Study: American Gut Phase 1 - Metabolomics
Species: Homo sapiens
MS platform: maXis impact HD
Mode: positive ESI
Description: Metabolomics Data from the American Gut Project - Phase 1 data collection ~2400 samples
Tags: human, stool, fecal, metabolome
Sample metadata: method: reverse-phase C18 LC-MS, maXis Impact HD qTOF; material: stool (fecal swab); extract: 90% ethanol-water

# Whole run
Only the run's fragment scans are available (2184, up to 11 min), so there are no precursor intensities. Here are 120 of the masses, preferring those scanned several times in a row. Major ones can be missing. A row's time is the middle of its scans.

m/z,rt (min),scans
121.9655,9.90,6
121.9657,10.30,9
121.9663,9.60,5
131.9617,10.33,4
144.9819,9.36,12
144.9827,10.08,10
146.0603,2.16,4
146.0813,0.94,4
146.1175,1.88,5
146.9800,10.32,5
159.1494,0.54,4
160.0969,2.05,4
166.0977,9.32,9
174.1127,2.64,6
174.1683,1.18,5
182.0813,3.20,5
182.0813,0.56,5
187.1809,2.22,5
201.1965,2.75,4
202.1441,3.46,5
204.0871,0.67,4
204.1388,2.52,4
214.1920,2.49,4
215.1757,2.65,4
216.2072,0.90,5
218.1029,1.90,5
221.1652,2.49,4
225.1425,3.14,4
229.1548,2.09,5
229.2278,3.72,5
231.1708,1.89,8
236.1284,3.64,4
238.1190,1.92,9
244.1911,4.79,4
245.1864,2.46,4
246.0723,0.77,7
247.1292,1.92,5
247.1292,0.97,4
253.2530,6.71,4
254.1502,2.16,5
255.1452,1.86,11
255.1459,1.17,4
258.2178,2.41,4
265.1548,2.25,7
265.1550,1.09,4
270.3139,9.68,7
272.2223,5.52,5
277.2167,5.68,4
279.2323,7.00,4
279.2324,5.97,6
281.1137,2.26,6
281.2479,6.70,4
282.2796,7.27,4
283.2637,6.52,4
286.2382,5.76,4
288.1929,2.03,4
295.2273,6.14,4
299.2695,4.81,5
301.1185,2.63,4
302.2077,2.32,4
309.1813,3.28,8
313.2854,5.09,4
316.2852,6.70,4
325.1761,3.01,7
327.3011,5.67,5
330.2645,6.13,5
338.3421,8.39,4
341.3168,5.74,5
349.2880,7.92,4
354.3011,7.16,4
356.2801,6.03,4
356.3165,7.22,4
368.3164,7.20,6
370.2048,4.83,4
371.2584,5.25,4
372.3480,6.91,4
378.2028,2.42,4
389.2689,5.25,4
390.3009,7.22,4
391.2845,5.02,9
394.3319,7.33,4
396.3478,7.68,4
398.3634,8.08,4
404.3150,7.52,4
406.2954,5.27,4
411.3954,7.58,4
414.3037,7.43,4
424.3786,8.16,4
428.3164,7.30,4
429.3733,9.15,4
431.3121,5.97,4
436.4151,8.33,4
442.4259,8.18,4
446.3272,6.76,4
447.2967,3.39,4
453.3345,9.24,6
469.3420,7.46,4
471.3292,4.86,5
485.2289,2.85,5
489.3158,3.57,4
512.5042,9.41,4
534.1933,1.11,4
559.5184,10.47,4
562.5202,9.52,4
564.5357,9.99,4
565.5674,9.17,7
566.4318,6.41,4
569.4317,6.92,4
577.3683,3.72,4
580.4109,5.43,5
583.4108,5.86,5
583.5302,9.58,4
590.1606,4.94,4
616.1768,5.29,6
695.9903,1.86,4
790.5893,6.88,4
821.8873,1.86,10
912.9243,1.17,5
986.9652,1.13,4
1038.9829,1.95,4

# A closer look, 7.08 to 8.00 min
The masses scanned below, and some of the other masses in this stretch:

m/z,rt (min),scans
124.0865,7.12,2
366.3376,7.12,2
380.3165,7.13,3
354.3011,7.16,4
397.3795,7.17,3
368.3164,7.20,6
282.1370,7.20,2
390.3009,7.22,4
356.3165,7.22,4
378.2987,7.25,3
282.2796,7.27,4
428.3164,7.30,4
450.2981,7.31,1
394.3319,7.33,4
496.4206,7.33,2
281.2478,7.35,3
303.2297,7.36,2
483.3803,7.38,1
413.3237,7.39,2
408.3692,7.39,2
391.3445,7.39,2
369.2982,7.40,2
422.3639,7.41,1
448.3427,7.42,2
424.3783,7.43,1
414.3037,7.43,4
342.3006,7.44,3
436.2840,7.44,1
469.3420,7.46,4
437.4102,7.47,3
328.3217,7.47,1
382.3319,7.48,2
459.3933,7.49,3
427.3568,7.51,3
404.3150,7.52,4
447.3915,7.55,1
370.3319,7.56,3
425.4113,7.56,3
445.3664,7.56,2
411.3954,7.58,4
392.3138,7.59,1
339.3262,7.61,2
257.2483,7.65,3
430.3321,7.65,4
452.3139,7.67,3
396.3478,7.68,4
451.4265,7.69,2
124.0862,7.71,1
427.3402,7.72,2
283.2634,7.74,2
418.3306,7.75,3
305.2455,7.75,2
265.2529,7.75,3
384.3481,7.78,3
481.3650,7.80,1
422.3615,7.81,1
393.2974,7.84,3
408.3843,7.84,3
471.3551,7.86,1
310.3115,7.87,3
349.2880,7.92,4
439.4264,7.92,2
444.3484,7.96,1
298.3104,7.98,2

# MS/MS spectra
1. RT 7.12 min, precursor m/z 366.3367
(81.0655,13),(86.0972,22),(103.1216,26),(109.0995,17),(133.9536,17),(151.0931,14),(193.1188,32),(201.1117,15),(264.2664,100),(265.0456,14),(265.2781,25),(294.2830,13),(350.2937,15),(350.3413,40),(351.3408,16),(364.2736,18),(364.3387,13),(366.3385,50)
Best ion formula, uncertain: C23H44NO2+. Some main peaks are unassigned, so the spectrum may be mixed.

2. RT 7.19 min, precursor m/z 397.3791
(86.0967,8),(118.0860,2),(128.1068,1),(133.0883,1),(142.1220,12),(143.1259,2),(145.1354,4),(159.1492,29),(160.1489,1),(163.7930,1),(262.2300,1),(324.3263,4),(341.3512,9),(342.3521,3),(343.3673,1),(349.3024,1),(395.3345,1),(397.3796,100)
C24H49N2O2+; most likely C24H48N2O2 as [M+H]+. No structure assigned.
Possible structures for C24H48N2O2 [M+H]+ (probability): CCCCCCCCCCCCCCCC(=O)NCCCCCNC(=O)CC (in silico) (13%); none of these (87%)
Peak formulas, by exact mass: m/z 397.3796 precursor; m/z 343.3673 C21H47N2O+ (loss of C3H2O); m/z 324.3263 C21H42NO+ (loss of C3H7NO); m/z 159.1492 C8H19N2O+; m/z 142.1220 C8H16NO+; m/z 118.0860 C5H12NO2+; m/z 86.0967 C5H12N+

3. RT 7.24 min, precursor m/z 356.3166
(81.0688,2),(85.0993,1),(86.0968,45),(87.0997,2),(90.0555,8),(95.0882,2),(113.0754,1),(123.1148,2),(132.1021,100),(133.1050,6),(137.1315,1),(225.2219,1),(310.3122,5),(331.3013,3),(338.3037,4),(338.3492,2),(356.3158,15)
[M+H]+ of C21H41NO3; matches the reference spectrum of CCCCCCCCCCCCCCC(=O)NC(CC(C)C)C(=O)O. Branching and double-bond position are not determined by this spectrum.
Peak formulas, by exact mass: m/z 356.3158 precursor; m/z 132.1021 C6H14NO2+; m/z 86.0968 C5H12N+

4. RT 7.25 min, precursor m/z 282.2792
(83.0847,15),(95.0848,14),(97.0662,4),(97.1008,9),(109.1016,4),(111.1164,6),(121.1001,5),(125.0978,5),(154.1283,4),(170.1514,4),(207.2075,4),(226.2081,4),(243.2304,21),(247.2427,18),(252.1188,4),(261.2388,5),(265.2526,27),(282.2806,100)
Composition C18H36NO+; not identified further.
Peak formulas, by exact mass: m/z 282.2806 precursor; m/z 265.2526 C18H33O+ (loss of NH3); m/z 247.2427 C18H31+ (loss of H2O + NH3); m/z 111.1164 C8H15+; m/z 109.1016 C8H13+; m/z 97.1008 C7H13+; m/z 95.0848 C7H11+; m/z 83.0847 C6H11+

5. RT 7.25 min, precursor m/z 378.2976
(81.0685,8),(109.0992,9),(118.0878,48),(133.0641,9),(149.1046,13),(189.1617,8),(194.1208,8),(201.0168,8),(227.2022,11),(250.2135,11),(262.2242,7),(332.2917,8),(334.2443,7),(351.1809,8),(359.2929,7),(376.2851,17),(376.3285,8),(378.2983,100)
Comes out with scan 3, and the two masses fit one molecule, C21H41NO3, as [M+H]+ there and [M+Na]+ here. So this ion is probably C21H41NNaO3+.

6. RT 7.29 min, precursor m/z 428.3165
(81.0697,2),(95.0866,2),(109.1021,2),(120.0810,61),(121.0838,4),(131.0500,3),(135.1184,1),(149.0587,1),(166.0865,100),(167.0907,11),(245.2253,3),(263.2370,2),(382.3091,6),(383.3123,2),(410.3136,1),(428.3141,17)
FA 18:2 amide of phenylalanine, C27H41NO3, [M+H]+ (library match). Class: N-acyl amide.
Peak formulas, by exact mass: m/z 428.3141 precursor; m/z 382.3091 C26H40NO+ (loss of CH2O2); m/z 263.2370 C18H31O+; m/z 166.0865 C9H12NO2+; m/z 131.0500 C9H7O+; m/z 120.0810 C8H10N+; m/z 109.1021 C8H13+; m/z 81.0697 C6H9+

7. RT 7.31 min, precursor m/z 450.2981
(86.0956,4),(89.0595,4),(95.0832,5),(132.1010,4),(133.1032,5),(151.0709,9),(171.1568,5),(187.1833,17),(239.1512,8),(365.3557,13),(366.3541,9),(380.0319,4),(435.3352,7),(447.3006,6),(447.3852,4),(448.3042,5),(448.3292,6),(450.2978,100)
Elutes with scan 6, and together they fit one molecule, C27H41NO3, as [M+H]+ there and [M+Na]+ here. The ion is then C27H41NNaO3+.

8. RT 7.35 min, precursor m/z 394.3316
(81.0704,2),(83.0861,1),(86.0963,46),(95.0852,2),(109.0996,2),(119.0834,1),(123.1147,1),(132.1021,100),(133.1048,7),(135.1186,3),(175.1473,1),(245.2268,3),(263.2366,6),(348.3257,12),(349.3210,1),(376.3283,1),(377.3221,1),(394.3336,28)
Composition C24H44NO3+; not identified further. Likely class: Carboxylic acids and derivatives.
Peak formulas, by exact mass: m/z 394.3336 precursor; m/z 348.3257 C23H42NO+ (loss of CH2O2); m/z 263.2366 C18H31O+; m/z 132.1021 C6H14NO2+; m/z 86.0963 C5H12N+

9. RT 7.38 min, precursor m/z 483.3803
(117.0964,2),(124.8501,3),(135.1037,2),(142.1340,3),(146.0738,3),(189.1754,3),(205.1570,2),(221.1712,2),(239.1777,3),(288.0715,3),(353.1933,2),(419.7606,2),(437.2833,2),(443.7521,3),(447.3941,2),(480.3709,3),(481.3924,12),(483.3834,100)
Small ions: 142.1340 C7H16N3+. No formula scored well. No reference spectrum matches.

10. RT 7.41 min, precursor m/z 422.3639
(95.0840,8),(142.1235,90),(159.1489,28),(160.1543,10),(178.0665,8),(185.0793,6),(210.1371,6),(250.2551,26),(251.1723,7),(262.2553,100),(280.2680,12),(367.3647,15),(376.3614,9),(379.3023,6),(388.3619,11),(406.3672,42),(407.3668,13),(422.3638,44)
Best ion formula, uncertain: C26H48NO3+.

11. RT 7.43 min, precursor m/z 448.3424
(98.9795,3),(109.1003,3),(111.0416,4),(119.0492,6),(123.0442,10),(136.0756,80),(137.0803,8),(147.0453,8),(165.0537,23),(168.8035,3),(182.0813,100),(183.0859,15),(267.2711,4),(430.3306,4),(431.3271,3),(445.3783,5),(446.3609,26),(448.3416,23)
Composition C27H46NO4+; not identified further. This scan alone may not settle the call.
Peak formulas, by exact mass: m/z 448.3416 precursor; m/z 430.3306 C27H44NO3+ (loss of H2O); m/z 182.0813 C9H12NO3+; m/z 165.0537 C9H9O3+; m/z 136.0756 C8H10NO+; m/z 123.0442 C7H7O2+; m/z 119.0492 C8H7O+

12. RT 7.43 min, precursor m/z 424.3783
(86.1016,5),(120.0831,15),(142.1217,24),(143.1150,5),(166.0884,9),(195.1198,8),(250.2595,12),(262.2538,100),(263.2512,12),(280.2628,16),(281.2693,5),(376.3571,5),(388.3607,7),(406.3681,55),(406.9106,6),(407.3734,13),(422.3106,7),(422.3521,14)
Likely the lipid Cer 26:2;O2 (C26H49NO3, [M+H]+).
Peak formulas, by exact mass: m/z 406.3681 C26H48NO2+ (loss of H2O); m/z 376.3571 C25H46NO+ (loss of CH4O2); m/z 280.2628 C18H34NO+; m/z 262.2538 C18H32N+; m/z 142.1217 C8H16NO+

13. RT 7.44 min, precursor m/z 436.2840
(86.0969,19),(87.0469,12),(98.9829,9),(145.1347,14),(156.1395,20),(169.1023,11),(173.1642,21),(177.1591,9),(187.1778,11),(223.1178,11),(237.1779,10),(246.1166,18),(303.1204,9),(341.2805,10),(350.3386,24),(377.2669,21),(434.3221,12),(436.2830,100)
Small ions: 86.0969 C5H12N+. No formula scored well. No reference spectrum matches.

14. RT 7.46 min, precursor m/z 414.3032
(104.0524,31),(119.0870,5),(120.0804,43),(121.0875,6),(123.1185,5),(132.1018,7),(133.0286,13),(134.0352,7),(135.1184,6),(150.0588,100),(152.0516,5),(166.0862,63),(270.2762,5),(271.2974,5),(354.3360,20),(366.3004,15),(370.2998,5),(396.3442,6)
Likely the lipid FA 18:1 amide of methionine (C23H43NO3S, [M+H]+).
Peak formulas, by exact mass: m/z 366.3004 C22H40NO3+ (loss of CH4S); m/z 354.3360 C22H44NO2+ (loss of COS); m/z 166.0862 C9H12NO2+; m/z 150.0588 C5H12NO2S+; m/z 133.0286 C8H5O2+; m/z 132.1018 C6H14NO2+; m/z 120.0804 C8H10N+; m/z 104.0524 C4H10NS+

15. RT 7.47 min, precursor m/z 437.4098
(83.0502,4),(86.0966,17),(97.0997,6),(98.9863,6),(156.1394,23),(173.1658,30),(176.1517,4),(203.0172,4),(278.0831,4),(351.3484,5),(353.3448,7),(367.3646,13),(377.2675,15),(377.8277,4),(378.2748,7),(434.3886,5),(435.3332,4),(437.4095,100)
Small ions: 86.0966 C5H12N+. No formula scored well. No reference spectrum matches.

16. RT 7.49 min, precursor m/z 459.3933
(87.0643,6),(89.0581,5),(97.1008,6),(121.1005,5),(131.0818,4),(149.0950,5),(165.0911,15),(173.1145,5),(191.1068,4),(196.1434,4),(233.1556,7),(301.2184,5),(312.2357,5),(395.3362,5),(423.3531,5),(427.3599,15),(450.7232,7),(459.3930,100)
Small ions: 165.0911 C10H13O2+, 131.0818 C5H11N2O2+, 97.1008 C7H13+. No formula scored well. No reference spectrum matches.

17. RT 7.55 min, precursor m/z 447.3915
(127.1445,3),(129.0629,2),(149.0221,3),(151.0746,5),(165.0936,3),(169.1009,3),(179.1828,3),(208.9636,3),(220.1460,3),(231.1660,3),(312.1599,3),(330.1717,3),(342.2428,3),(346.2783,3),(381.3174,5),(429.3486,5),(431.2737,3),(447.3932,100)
Best ion formula, uncertain: C26H52N2NaO2+. Another ion of the same compound would help confirm this.

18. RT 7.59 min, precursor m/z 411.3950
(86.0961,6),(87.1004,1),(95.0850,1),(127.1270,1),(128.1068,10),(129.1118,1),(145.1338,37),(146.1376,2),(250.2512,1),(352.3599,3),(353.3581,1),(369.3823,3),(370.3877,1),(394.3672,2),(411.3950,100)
C25H51N2O2+; most likely C25H50N2O2 as [M+H]+. No structure assigned.
Possible structures for C25H50N2O2 [M+H]+ (probability): CCCCCCCCCCCCCCCCCC(=O)NCCCCCNC(C)=O (in silico) (21%); none of these (79%)
Peak formulas, by exact mass: m/z 411.3950 precursor; m/z 394.3672 C25H48NO2+ (loss of NH3); m/z 145.1338 C7H17N2O+; m/z 128.1068 C7H14NO+; m/z 86.0961 C5H12N+

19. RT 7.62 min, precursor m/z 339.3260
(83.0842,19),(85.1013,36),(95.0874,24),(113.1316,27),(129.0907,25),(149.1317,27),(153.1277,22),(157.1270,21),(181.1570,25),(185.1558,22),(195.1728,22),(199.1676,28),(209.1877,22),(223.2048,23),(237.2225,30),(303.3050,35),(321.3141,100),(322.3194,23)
Best ion formula, uncertain: C22H43O2+. This scan alone may not settle the call.

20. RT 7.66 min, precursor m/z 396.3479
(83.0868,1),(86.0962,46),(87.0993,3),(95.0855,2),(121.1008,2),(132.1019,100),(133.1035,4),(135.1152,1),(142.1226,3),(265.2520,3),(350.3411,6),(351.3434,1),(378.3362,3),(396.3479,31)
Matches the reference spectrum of FA 18:1 amide of leucine: C24H45NO3, ion [M+H]+. Compound class: N-acyl amide.
Peak formulas, by exact mass: m/z 396.3479 precursor; m/z 350.3411 C23H44NO+ (loss of CH2O2); m/z 265.2520 C18H33O+; m/z 132.1019 C6H14NO2+; m/z 121.1008 C9H13+; m/z 95.0855 C7H11+; m/z 86.0962 C5H12N+

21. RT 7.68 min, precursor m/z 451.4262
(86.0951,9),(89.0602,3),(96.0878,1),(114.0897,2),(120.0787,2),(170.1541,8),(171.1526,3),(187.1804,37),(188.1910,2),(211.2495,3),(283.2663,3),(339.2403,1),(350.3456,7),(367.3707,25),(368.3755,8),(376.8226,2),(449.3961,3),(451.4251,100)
Best ion formula, uncertain: C28H55N2O2+.
Possible structures for C28H54N2O2 [M+H]+ (probability): N-[2-(octylamino)-2-oxoethyl]octadec-9-enamide, CCCCCCCCC=CCCCCCCCC(=O)NCC(=O)NCCCCCCCC (34%); none of these (66%)
Peak formulas, by exact mass: m/z 451.4251 precursor; m/z 187.1804 C10H23N2O+; m/z 170.1541 C10H20NO+

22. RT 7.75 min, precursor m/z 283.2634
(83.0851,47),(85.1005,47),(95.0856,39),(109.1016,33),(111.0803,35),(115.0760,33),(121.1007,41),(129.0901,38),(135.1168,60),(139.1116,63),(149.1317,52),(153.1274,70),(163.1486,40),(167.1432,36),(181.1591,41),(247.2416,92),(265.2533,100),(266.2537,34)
Composition C18H35O2+; not identified further.
Peak formulas, by exact mass: m/z 265.2533 C18H33O+ (loss of H2O); m/z 247.2416 C18H31+ (loss of 2 H2O); m/z 181.1591 C12H21O+; m/z 167.1432 C11H19O+; m/z 153.1274 C10H17O+; m/z 149.1317 C11H17+; m/z 139.1116 C9H15O+; m/z 135.1168 C10H15+; m/z 129.0901 C7H13O2+; m/z 121.1007 C9H13+; m/z 115.0760 C6H11O2+; m/z 111.0803 C7H11O+; m/z 109.1016 C8H13+; m/z 95.0856 C7H11+; m/z 85.1005 C6H13+; m/z 83.0851 C6H11+

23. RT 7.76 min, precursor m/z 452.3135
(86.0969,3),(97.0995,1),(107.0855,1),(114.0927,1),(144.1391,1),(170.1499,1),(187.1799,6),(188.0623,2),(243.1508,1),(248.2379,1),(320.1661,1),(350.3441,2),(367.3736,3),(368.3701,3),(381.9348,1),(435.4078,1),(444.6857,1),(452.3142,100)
Composition C27H43NNaO3+; not identified further. Another ion of the same compound would help confirm this.

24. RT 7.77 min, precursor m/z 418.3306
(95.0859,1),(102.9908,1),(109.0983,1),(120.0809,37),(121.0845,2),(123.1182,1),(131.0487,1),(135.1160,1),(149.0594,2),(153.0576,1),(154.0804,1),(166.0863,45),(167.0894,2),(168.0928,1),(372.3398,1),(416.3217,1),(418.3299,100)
Comes out with scan 20, and the two masses fit one molecule, C24H45NO3, as [M+H]+ there and [M+Na]+ here. Going by this scan only: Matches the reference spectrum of Phe-C17:0. Formula C26H43NO3, ion [M+H]+, structure CCCCCCCCCCCCCCCCC(=O)NC(Cc1ccccc1)C(=O)O. The spectrum does not place double bonds or branches.
Peak formulas, by exact mass: m/z 418.3299 precursor; m/z 166.0863 C9H12NO2+; m/z 149.0594 C9H9O2+; m/z 131.0487 C9H7O+; m/z 120.0809 C8H10N+; m/z 95.0859 C7H11+

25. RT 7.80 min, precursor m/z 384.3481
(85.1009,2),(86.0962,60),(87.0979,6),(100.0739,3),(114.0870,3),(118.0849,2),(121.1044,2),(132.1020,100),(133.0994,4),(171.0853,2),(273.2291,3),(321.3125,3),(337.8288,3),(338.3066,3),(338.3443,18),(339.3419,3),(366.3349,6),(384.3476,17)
C23H46NO3+; most likely C23H45NO3 as [M+H]+. No structure assigned. Likely class: Carboxylic acids and derivatives.
Peak formulas, by exact mass: m/z 384.3476 precursor; m/z 132.1020 C6H14NO2+; m/z 86.0962 C5H12N+

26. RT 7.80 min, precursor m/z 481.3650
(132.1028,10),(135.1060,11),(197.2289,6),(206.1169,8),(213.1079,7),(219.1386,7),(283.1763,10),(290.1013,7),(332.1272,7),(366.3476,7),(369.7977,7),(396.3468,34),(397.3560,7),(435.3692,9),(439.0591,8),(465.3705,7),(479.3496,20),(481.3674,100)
Composition C30H50NaO3+; not identified further. Another ion of the same compound would help confirm this.

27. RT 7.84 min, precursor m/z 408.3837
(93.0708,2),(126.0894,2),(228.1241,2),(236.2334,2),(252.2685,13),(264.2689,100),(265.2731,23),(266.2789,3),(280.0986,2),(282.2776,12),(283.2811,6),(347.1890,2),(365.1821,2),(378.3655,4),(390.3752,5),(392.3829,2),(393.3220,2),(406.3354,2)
Composition C26H50NO2+; not identified further. Likely class: Sphingolipids.
Peak formulas, by exact mass: m/z 264.2689 C18H34N+; m/z 252.2685 C17H34N+

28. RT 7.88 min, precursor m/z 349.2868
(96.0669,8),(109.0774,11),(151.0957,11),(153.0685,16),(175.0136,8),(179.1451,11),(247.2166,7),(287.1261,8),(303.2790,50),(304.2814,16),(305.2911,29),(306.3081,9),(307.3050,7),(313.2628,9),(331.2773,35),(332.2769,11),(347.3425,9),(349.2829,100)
No formula scored well. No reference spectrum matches.

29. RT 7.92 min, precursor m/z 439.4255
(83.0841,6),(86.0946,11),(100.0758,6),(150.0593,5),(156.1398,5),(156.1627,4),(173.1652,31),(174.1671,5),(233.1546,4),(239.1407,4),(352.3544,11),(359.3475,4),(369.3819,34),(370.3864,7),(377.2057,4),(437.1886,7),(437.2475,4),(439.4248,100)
Small ions: 173.1652 C9H21N2O+, 100.0758 C5H10NO+. No formula scored well. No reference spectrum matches.

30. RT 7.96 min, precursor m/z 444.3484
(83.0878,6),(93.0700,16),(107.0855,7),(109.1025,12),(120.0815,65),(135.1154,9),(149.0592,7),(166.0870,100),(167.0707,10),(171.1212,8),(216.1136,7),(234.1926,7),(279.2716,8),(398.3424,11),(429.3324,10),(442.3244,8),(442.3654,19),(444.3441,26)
C28H46NO3+; most likely C28H45NO3 as [M+H]+. No structure assigned. Likely class: Carboxylic acids and derivatives.
Peak formulas, by exact mass: m/z 444.3441 precursor; m/z 398.3424 C27H44NO+ (loss of CH2O2); m/z 167.0707 C9H11O3+; m/z 166.0870 C9H12NO2+; m/z 149.0592 C9H9O2+; m/z 120.0815 C8H10N+; m/z 107.0855 C8H11+; m/z 93.0700 C7H9+

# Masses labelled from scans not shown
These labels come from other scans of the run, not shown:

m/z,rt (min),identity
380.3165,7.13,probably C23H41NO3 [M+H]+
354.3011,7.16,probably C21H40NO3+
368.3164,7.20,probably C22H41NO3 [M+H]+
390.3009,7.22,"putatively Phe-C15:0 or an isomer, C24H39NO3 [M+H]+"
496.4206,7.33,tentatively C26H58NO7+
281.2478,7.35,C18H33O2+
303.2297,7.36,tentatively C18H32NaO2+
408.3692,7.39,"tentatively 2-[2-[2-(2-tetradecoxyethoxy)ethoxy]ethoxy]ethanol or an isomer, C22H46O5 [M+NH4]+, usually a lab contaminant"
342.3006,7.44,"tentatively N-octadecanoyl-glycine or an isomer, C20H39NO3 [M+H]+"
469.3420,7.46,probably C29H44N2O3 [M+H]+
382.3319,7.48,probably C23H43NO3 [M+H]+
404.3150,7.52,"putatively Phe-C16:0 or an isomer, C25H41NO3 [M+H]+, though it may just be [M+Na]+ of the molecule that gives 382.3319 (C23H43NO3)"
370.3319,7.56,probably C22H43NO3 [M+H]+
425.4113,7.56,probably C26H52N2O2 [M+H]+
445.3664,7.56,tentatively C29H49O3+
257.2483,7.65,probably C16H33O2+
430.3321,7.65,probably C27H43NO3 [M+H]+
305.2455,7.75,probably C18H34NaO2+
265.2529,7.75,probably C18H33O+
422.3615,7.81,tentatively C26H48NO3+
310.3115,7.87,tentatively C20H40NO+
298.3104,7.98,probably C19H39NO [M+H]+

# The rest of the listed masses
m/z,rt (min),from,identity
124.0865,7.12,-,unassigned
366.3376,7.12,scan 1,tentatively C23H44NO2+ (the spectrum may be mixed)
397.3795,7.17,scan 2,probably C24H48N2O2 [M+H]+
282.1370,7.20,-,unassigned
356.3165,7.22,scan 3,"putatively CCCCCCCCCCCCCCC(=O)NC(CC(C)C)C(=O)O or an isomer, C21H41NO3 [M+H]+"
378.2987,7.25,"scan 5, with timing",probably [M+Na]+ of the molecule that gives 356.3165 (putatively CCCCCCCCCCCCCCC(=O)NC(CC(C)C)C(=O)O or an isomer)
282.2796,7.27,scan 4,C18H36NO+
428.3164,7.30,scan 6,"putatively FA 18:2 amide of phenylalanine, C27H41NO3 [M+H]+"
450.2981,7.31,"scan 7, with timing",probably [M+Na]+ of the molecule that gives 428.3164 (putatively FA 18:2 amide of phenylalanine)
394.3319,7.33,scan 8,C24H44NO3+
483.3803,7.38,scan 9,unassigned
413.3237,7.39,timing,"probably [M+Na]+ of the molecule that gives 408.3692 (C22H46O5), usually a lab contaminant"
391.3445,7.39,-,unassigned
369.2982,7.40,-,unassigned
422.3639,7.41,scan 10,tentatively C26H48NO3+
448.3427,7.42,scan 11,probably C27H46NO4+
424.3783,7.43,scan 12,"likely Cer 26:2;O2, C26H49NO3 [M+H]+"
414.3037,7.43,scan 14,"likely FA 18:1 amide of methionine, C23H43NO3S [M+H]+"
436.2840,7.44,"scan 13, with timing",probably [M+Na]+ of the molecule that gives 414.3037 (likely FA 18:1 amide of methionine)
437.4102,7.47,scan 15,unassigned
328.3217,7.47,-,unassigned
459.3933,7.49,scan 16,unassigned
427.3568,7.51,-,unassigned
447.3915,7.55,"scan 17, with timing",probably [M+Na]+ of the molecule that gives 425.4113 (C26H52N2O2)
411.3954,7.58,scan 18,probably C25H50N2O2 [M+H]+
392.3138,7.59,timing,probably [M+Na]+ of the molecule that gives 370.3319 (C22H43NO3)
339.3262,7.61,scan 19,tentatively C22H43O2+
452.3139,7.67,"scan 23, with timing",probably [M+Na]+ of the molecule that gives 430.3321 (C27H43NO3)
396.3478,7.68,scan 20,"putatively FA 18:1 amide of leucine, C24H45NO3 [M+H]+"
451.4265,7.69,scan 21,tentatively C28H55N2O2+
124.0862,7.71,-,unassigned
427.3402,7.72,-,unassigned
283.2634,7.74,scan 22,C18H35O2+
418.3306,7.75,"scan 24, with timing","putatively Phe-C17:0 or an isomer, C26H43NO3 [M+H]+, though it may just be [M+Na]+ of the molecule that gives 396.3478 (putatively FA 18:1 amide of leucine)"
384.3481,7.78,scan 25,probably C23H45NO3 [M+H]+
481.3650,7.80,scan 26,probably C30H50NaO3+
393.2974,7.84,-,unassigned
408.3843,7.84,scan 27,C26H50NO2+
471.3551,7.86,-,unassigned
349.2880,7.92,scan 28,unassigned
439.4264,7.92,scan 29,unassigned
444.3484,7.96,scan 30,probably C28H45NO3 [M+H]+

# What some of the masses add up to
- At 7.22 min, 2 masses probably come from one molecule, putatively CCCCCCCCCCCCCCC(=O)NC(CC(C)C)C(=O)O or an isomer (C21H41NO3): 356.3165 [M+H]+ and 378.2987 [M+Na]+.
- At 7.30 min, 2 masses probably come from one molecule, putatively FA 18:2 amide of phenylalanine (C27H41NO3): 428.3164 [M+H]+ and 450.2981 [M+Na]+.
- At 7.39 min, 2 masses probably come from one molecule, tentatively 2-[2-[2-(2-tetradecoxyethoxy)ethoxy]ethoxy]ethanol or an isomer (C22H46O5), usually a lab contaminant: 408.3692 [M+NH4]+ and 413.3237 [M+Na]+.
- At 7.43 min, 2 masses probably come from one molecule, likely FA 18:1 amide of methionine (C23H43NO3S): 414.3037 [M+H]+ and 436.2840 [M+Na]+.
- At 7.56 min, 2 masses probably come from one molecule, C22H43NO3: 370.3319 [M+H]+ and 392.3138 [M+Na]+.
- At 7.56 min, 2 masses probably come from one molecule, C26H52N2O2: 425.4113 [M+H]+ and 447.3915 [M+Na]+.
- At 7.65 min, 2 masses probably come from one molecule, C27H43NO3: 430.3321 [M+H]+ and 452.3139 [M+Na]+.